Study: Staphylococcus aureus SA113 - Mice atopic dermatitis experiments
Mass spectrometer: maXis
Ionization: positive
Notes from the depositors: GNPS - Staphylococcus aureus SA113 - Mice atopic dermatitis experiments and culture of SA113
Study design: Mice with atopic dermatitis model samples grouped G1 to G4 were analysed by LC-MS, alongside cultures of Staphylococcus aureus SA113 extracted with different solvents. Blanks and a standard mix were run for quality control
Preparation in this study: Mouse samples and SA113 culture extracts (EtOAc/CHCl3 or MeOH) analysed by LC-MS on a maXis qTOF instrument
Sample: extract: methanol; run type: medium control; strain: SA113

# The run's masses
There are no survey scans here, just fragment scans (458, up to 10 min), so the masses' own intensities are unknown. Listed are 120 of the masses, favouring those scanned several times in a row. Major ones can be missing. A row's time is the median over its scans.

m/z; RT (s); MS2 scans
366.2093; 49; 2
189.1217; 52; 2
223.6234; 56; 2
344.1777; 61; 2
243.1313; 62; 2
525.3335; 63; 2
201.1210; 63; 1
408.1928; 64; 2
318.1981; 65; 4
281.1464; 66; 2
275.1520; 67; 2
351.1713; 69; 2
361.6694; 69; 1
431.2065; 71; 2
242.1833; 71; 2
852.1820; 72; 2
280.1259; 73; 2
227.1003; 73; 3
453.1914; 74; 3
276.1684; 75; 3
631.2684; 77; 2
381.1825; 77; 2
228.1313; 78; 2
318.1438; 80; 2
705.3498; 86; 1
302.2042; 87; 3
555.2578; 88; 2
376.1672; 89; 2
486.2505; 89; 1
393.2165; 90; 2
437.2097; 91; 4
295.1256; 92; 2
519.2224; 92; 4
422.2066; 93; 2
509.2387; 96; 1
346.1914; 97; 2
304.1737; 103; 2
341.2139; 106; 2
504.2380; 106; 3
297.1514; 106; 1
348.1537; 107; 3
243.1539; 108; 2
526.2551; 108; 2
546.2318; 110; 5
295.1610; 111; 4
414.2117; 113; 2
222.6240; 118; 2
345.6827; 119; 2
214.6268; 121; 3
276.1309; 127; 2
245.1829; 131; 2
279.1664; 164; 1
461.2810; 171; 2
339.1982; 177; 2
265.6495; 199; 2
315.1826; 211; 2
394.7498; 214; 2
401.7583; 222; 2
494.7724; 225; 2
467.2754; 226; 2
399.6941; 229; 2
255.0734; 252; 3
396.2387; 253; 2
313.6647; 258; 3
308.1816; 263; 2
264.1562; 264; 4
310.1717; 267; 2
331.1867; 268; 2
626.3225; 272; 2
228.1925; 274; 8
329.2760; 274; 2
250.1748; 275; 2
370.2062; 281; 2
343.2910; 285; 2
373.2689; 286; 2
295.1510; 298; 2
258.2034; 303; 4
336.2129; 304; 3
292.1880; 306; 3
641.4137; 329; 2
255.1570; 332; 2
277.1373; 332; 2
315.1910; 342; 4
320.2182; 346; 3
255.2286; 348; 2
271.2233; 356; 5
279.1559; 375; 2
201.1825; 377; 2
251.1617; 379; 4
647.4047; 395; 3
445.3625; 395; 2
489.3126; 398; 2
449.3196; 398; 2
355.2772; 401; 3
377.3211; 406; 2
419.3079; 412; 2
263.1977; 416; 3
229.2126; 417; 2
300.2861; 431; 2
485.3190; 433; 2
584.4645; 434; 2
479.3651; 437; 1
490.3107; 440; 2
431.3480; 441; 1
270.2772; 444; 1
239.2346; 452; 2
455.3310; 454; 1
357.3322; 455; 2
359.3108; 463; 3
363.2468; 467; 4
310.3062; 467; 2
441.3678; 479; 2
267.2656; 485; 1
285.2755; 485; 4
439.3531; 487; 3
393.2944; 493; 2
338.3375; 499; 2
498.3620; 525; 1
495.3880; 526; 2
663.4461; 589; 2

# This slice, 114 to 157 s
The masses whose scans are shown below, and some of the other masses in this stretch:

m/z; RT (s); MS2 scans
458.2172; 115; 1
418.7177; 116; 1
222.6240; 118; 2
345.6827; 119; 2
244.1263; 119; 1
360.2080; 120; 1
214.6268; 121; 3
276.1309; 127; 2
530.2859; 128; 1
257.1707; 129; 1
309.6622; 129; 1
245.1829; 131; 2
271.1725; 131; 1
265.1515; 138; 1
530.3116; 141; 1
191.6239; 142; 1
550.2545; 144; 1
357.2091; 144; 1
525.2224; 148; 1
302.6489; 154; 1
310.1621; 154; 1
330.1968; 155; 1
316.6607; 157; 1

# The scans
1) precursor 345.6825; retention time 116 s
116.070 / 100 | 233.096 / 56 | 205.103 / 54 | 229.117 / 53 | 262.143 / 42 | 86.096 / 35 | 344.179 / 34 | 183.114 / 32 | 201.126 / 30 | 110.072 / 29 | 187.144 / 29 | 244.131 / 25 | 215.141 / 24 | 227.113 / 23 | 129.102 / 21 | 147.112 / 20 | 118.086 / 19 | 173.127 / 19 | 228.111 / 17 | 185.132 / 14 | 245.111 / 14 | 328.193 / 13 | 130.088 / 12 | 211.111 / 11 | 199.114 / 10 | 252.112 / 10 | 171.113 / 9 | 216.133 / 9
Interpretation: Fragments with one fitting formula: 118.086 C5H12NO2+, 116.070 C5H10NO2+, 86.096 C5H12N+. No formula scored well. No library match.

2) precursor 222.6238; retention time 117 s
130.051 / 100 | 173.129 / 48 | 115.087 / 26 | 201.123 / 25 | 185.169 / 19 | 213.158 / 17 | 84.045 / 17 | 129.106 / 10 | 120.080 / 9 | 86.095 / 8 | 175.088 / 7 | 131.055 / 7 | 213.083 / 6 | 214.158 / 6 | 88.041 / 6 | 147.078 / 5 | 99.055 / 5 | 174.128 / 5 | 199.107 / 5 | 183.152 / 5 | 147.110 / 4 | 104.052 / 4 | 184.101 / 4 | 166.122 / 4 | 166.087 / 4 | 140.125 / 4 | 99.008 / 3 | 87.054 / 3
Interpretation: No formula scored well. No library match.

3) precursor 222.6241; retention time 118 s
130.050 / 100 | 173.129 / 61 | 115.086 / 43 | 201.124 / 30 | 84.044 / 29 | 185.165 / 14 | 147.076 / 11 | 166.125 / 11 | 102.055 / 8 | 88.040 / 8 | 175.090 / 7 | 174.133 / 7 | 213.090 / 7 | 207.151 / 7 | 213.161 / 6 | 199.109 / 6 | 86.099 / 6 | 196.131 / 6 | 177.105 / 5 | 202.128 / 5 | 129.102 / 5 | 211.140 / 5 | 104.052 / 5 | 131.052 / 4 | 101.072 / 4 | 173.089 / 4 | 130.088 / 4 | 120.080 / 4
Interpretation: No formula scored well. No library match.

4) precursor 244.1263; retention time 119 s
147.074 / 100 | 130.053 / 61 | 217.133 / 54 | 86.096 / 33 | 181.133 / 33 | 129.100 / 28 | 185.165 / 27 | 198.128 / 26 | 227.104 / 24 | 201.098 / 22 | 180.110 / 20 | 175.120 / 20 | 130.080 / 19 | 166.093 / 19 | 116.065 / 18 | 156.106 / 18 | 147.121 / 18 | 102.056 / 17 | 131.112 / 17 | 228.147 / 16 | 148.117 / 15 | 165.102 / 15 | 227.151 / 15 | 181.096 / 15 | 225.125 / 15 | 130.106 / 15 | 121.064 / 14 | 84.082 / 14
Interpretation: Fragments with one fitting formula: 102.056 C4H8NO2+, 86.096 C5H12N+, 84.082 C5H10N+. No formula scored well. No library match.

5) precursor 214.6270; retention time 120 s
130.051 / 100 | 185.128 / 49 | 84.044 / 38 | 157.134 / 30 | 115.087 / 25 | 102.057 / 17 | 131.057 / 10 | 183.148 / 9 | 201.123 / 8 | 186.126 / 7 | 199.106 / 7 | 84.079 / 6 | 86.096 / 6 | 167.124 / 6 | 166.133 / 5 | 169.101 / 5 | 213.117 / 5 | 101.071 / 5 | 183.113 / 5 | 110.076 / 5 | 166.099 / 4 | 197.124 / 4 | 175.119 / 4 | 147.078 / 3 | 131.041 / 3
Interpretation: No formula scored well. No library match.

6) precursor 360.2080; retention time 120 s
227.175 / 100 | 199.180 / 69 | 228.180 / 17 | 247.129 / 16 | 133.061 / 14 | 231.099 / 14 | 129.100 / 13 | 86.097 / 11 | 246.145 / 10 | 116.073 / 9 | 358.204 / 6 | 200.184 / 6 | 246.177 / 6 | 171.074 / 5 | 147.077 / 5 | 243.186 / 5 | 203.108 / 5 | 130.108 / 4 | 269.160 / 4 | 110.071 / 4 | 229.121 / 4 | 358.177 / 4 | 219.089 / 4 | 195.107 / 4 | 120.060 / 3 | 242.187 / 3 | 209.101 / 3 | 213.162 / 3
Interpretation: C16H30N3O6+; most likely C16H29N3O6 as [M+H]+. No structure assigned. Confidence 0.95.
Ranked candidates for C16H29N3O6 [M+H]+:
Leu-Leu-Asp, CC(C)CC(N)C(=O)NC(CC(C)C)C(=O)NC(CC(=O)O)C(=O)O, p=0.11
Ile-Ile-Asp, CCC(C)C(N)C(=O)NC(C(=O)NC(CC(=O)O)C(=O)O)C(C)CC, p=0.10
Leu-Ile-Asp, CCC(C)C(NC(=O)C(N)CC(C)C)C(=O)NC(CC(=O)O)C(=O)O, p=0.10
Ile-Leu-Asp, CCC(C)C(N)C(=O)NC(CC(C)C)C(=O)NC(CC(=O)O)C(=O)O, p=0.10
other, p=0.59
Assigned peaks:
m/z 247.129 C10H19N2O5+
m/z 246.145 C10H20N3O4+
m/z 231.099 C9H15N2O5+
m/z 227.175 C12H23N2O2+
m/z 203.108 C13H15O2+
m/z 199.180 C11H23N2O+
m/z 147.077 C5H11N2O3+
m/z 133.061 C4H9N2O3+
m/z 110.071 C5H8N3+
m/z 86.097 C5H12N+

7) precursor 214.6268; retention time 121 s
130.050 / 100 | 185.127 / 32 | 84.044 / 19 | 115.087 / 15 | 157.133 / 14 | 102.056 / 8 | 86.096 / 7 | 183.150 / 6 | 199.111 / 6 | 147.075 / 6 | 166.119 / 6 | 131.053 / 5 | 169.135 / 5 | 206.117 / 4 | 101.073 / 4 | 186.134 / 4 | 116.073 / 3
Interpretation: No formula scored well. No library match.

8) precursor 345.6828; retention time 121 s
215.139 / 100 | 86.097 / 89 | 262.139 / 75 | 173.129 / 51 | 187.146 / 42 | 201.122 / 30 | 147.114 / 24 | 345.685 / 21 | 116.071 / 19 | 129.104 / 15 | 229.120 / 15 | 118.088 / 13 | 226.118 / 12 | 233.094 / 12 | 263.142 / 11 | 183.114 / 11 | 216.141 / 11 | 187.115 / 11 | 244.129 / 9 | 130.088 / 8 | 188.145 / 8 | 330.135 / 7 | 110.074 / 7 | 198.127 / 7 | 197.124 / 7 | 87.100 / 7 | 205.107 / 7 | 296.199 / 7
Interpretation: Fragments with one fitting formula: 130.088 C6H12NO2+, 118.088 C5H12NO2+, 116.071 C5H10NO2+, 86.097 C5H12N+. No formula scored well. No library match.

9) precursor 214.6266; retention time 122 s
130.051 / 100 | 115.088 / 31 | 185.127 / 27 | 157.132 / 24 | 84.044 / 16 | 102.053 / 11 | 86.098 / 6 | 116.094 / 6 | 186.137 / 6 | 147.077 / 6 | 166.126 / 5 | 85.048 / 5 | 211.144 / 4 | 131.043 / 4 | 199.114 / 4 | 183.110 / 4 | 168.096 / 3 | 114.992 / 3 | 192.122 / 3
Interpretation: No formula scored well. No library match.

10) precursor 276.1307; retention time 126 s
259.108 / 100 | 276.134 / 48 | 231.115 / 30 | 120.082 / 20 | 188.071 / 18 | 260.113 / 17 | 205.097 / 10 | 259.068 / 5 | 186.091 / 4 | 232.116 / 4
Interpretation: [M+H]+ of C14H17N3O3; a weak lead is Cyclo(S-Phe-S-Gln), NC(=O)CCC1NC(=O)C(Cc2ccccc2)NC1=O or something close to it. Confidence 0.62. Class: Carboxylic acids and derivatives.
Assigned peaks:
m/z 276.134 precursor
m/z 259.108 C14H15N2O3+ loss of NH3
m/z 231.115 C13H15N2O2+ loss of CH3NO
m/z 205.097 C11H13N2O2+ loss of C3H5NO
m/z 188.071 C11H10NO2+ loss of C3H8N2O
m/z 186.091 C12H12NO+ loss of C2H6N2O2
m/z 120.082 C8H10N+

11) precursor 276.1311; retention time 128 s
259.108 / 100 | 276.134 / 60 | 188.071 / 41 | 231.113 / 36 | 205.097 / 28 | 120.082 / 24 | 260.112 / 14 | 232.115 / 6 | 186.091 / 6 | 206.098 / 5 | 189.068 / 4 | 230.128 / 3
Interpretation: [M+H]+ of C14H17N3O3; a weak lead is Alanyl-tryptophan, CC(N)C(=O)NC(Cc1c[nH]c2ccccc12)C(=O)O or something close to it. Confidence 0.65. Class: Carboxylic acids and derivatives.
Assigned peaks:
m/z 276.134 precursor
m/z 259.108 C14H15N2O3+ loss of NH3
m/z 231.113 C13H15N2O2+ loss of CH3NO
m/z 205.097 C11H13N2O2+ loss of C3H5NO
m/z 189.068 C10H9N2O2+ loss of C4H9NO
m/z 188.071 C11H10NO2+ loss of C3H8N2O
m/z 186.091 C12H12NO+ loss of C2H6N2O2
m/z 120.082 C8H10N+

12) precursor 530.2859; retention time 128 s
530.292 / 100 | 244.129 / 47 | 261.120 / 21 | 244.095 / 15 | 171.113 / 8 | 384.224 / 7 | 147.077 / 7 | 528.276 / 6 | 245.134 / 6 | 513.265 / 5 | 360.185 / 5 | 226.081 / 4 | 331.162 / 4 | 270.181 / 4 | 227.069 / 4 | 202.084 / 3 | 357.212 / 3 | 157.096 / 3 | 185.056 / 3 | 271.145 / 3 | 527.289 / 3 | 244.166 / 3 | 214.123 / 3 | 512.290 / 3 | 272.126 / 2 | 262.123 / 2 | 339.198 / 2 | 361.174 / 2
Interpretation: [M+H]+ of C22H39N7O8; a weak lead is CCC(C)C(N)C(=O)NCC(=O)NC(C(=O)NC(CC(N)=O)C(=O)NC(CCC(N)=O)C(=O)O)C(C)C or something close to it. Confidence 0.51. Class: Polypeptides.
Ranked candidates for C22H39N7O8 [M+H]+:
CCC(C)C(N)C(=O)NCC(=O)NC(C(=O)NC(CC(N)=O)C(=O)NC(CCC(N)=O)C(=O)O)C(C)C, p=0.17
CC(C)CC(N)C(=O)NCC(=O)NC(C(=O)NC(CC(N)=O)C(=O)NC(CCC(N)=O)C(=O)O)C(C)C (in silico), p=0.03
other, p=0.80
Assigned peaks:
m/z 530.292 precursor
m/z 513.265 C22H37N6O8+ loss of NH3
m/z 339.198 C11H27N6O6+
m/z 331.162 C13H23N4O6+
m/z 271.145 C16H19N2O2+
m/z 270.181 C13H24N3O3+
m/z 261.120 C9H17N4O5+
m/z 244.166 C11H22N3O3+
m/z 214.123 C14H16NO+
m/z 171.113 C8H15N2O2+
m/z 147.077 C5H11N2O3+

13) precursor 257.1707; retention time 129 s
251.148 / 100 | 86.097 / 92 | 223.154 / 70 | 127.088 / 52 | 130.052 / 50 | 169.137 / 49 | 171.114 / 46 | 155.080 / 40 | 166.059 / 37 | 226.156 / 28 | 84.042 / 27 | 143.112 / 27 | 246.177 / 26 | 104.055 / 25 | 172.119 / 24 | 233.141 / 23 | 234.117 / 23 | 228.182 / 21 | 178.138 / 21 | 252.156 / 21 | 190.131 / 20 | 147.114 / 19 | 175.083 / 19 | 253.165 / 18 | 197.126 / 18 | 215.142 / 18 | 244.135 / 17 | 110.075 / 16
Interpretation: Fragments with one fitting formula: 127.088 C6H11N2O+, 86.097 C5H12N+. No formula scored well. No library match.

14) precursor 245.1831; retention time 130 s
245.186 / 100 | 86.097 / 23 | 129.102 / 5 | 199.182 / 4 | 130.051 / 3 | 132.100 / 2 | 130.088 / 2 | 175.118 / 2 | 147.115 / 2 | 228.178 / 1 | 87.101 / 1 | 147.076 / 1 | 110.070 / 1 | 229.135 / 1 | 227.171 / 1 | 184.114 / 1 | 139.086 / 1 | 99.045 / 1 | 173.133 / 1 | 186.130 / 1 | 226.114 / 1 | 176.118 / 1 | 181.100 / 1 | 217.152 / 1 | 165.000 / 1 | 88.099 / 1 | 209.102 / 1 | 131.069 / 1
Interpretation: C12H25N2O3+; most likely C12H24N2O3 as [M+H]+. No structure assigned. Confidence 0.90. Class: Carboxylic acids and derivatives.
Ranked candidates for C12H24N2O3 [M+H]+:
Leucylleucine, CC(C)CC(N)C(=O)NC(CC(C)C)C(=O)O, p=0.26
H-Leu-Ile-OH, CCC(C)C(NC(=O)C(N)CC(C)C)C(=O)O, p=0.07
H-Ile-Leu-OH, CCC(C)C(N)C(=O)NC(CC(C)C)C(=O)O, p=0.03
other, p=0.64
Assigned peaks:
m/z 245.186 precursor
m/z 199.182 C11H23N2O+ loss of CH2O2
m/z 147.076 C5H11N2O3+ loss of C7H14
m/z 130.051 C5H8NO3+
m/z 129.102 C6H13N2O+
m/z 86.097 C5H12N+

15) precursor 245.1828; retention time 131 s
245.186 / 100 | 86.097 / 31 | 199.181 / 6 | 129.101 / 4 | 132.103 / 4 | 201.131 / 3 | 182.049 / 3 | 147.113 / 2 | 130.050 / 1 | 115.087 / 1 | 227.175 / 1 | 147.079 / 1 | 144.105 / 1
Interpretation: C12H25N2O3+; most likely C12H24N2O3 as [M+H]+. No structure assigned. Confidence 0.84. Class: Carboxylic acids and derivatives. A better scan would help confirm this.
Ranked candidates for C12H24N2O3 [M+H]+:
Leucylleucine, CC(C)CC(N)C(=O)NC(CC(C)C)C(=O)O, p=0.24
H-Leu-Ile-OH, CCC(C)C(NC(=O)C(N)CC(C)C)C(=O)O, p=0.06
H-Ile-Leu-OH, CCC(C)C(N)C(=O)NC(CC(C)C)C(=O)O, p=0.03
other, p=0.67
Assigned peaks:
m/z 245.186 precursor
m/z 199.181 C11H23N2O+ loss of CH2O2
m/z 147.113 C6H15N2O2+ loss of C6H10O
m/z 132.103 C6H14NO2+
m/z 129.101 C6H13N2O+
m/z 86.097 C5H12N+

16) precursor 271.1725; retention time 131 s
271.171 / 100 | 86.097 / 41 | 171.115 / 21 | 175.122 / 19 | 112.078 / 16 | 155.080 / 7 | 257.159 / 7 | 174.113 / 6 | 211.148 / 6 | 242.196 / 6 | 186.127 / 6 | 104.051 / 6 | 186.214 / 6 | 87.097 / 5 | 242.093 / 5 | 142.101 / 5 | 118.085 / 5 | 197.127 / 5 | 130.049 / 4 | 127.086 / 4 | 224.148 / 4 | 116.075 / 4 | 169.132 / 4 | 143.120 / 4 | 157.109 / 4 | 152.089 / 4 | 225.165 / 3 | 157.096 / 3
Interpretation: Fragments with one fitting formula: 118.085 C5H12NO2+, 86.097 C5H12N+. No formula scored well. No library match.

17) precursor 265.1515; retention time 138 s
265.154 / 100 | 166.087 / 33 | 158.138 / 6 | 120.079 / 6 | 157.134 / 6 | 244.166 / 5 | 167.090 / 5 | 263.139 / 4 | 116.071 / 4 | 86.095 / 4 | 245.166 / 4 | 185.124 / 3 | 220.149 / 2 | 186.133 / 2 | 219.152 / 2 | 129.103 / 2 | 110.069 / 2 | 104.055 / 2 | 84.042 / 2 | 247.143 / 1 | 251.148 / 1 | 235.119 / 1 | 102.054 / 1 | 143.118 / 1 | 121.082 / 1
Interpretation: Tentative formulas, best first: C14H21N2O3+ 0.58. The first would be C14H20N2O3 as [M+H]+. Under C14H21N2O3+: fragments: 247.143 C14H19N2O2+, 219.152 C13H19N2O+, 166.087 C9H12NO2+, 157.134 C8H17N2O+, 129.103 C6H13N2O+, 116.071 C5H10NO2+, 86.095 C5H12N+. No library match.

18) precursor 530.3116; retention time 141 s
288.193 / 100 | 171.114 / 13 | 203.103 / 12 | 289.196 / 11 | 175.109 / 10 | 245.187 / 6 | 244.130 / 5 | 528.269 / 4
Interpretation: C24H44N5O8+; most likely C24H43N5O8 as [M+H]+. No structure assigned. Confidence 0.92.
Assigned peaks:
m/z 288.193 C13H26N3O4+
m/z 245.187 C12H25N2O3+
m/z 244.130 C10H18N3O4+
m/z 203.103 C8H15N2O4+
m/z 175.109 C7H15N2O3+
m/z 171.114 C8H15N2O2+

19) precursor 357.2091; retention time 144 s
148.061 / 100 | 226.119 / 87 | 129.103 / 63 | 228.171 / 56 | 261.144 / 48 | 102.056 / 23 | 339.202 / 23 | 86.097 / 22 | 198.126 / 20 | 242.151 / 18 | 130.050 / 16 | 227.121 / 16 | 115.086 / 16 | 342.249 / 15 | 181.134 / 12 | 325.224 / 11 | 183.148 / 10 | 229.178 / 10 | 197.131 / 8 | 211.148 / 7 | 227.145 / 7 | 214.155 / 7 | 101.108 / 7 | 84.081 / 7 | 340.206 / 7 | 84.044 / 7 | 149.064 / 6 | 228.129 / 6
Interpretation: C16H29N4O5+; most likely C16H28N4O5 as [M+H]+. No structure assigned. Confidence 0.90.
Ranked candidates for C16H28N4O5 [M+H]+:
Pro-Gln-Ile, CCC(C)C(NC(=O)C(CCC(N)=O)NC(=O)C1CCCN1)C(=O)O, p=0.16
other, p=0.84
Assigned peaks:
m/z 339.202 C16H27N4O4+ loss of H2O
m/z 261.144 C11H21N2O5+ loss of C5H8N2
m/z 242.151 C11H20N3O3+
m/z 228.171 C11H22N3O2+
m/z 226.119 C10H16N3O3+
m/z 214.155 C10H20N3O2+
m/z 198.126 C14H16N+
m/z 197.131 C10H17N2O2+
m/z 183.148 C10H19N2O+
m/z 181.134 C10H17N2O+
m/z 148.061 C5H10NO4+
m/z 130.050 C5H8NO3+
m/z 129.103 C6H13N2O+
m/z 115.086 C5H11N2O+
m/z 102.056 C4H8NO2+
m/z 101.108 C5H13N2+
m/z 86.097 C5H12N+
m/z 84.081 C5H10N+
m/z 84.044 C4H6NO+

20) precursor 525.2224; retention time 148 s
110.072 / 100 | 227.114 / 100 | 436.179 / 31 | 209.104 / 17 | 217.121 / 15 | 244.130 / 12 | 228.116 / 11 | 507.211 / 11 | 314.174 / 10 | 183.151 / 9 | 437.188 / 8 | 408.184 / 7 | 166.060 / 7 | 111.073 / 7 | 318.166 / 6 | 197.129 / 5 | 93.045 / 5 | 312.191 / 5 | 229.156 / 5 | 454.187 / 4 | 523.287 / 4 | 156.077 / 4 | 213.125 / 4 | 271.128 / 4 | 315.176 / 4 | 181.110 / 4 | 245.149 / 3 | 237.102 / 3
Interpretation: C22H33N6O9+; most likely C22H32N6O9 as [M+H]+. No structure assigned. Confidence 0.70.
Assigned peaks:
m/z 454.187 C20H28N3O9+ loss of C2H5N3
m/z 436.179 C19H26N5O7+ loss of C3H7NO2
m/z 244.130 C10H18N3O4+
m/z 229.156 C11H21N2O3+
m/z 213.125 C10H17N2O3+
m/z 197.129 C10H17N2O2+
m/z 183.151 C10H19N2O+
m/z 156.077 C6H10N3O2+
m/z 110.072 C5H8N3+
m/z 93.045 C5H5N2+

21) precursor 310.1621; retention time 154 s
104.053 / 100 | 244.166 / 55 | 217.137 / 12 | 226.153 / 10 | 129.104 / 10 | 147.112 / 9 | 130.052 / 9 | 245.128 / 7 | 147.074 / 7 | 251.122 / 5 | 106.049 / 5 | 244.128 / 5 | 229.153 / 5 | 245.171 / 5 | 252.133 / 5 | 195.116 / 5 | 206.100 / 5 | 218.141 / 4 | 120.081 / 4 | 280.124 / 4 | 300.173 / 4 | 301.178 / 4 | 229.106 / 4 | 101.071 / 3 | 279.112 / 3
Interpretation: Fragments with one fitting formula: 147.112 C6H15N2O2+, 106.049 C3H8NO3+. No formula scored well. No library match.

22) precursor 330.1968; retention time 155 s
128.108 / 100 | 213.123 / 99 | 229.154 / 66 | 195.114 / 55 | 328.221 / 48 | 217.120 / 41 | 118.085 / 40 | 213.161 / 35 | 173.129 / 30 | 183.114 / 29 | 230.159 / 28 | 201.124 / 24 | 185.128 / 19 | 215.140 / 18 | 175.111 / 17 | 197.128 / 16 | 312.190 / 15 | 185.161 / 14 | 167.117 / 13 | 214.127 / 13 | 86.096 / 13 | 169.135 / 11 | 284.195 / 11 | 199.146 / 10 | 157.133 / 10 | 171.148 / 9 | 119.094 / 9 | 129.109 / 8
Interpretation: C15H28N3O5+; most likely C15H27N3O5 as [M+H]+. No structure assigned. Confidence 0.81.
Assigned peaks:
m/z 312.190 C15H26N3O4+ loss of H2O
m/z 284.195 C14H26N3O3+ loss of CH2O2
m/z 229.154 C11H21N2O3+
m/z 217.120 C9H17N2O4+
m/z 215.140 C10H19N2O3+
m/z 213.161 C11H21N2O2+
m/z 213.123 C10H17N2O3+
m/z 201.124 C9H17N2O3+
m/z 199.146 C10H19N2O2+
m/z 197.128 C10H17N2O2+
m/z 195.114 C10H15N2O2+
m/z 185.128 C9H17N2O2+
m/z 183.114 C9H15N2O2+
m/z 175.111 C12H15O+
m/z 173.129 C8H17N2O2+
m/z 171.148 C9H19N2O+
m/z 169.135 C9H17N2O+
m/z 167.117 C9H15N2O+
m/z 157.133 C8H17N2O+
m/z 128.108 C7H14NO+
m/z 118.085 C5H12NO2+
m/z 86.096 C5H12N+

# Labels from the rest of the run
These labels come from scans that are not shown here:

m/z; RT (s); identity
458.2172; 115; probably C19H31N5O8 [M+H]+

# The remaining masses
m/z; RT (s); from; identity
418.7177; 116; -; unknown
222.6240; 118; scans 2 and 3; unknown
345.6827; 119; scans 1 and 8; unknown
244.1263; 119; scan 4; unknown
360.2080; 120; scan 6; probably C16H29N3O6 [M+H]+
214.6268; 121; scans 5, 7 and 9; unknown
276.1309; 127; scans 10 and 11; tentatively Cyclo(S-Phe-S-Gln) or an isomer, C14H17N3O3 [M+H]+
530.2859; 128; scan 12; tentatively CCC(C)C(N)C(=O)NCC(=O)NC(C(=O)NC(CC(N)=O)C(=O)NC(CCC(N)=O)C(=O)O)C(C)C or an isomer, C22H39N7O8 [M+H]+
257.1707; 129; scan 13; unknown
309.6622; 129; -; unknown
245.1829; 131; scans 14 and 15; probably C12H24N2O3 [M+H]+
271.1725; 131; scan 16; unknown
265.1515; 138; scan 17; unknown
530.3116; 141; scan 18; probably C24H43N5O8 [M+H]+
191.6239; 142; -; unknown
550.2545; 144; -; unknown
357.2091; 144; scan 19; probably C16H28N4O5 [M+H]+
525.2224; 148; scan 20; probably C22H32N6O9 [M+H]+
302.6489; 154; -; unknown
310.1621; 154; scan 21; unknown
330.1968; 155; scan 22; probably C15H27N3O5 [M+H]+
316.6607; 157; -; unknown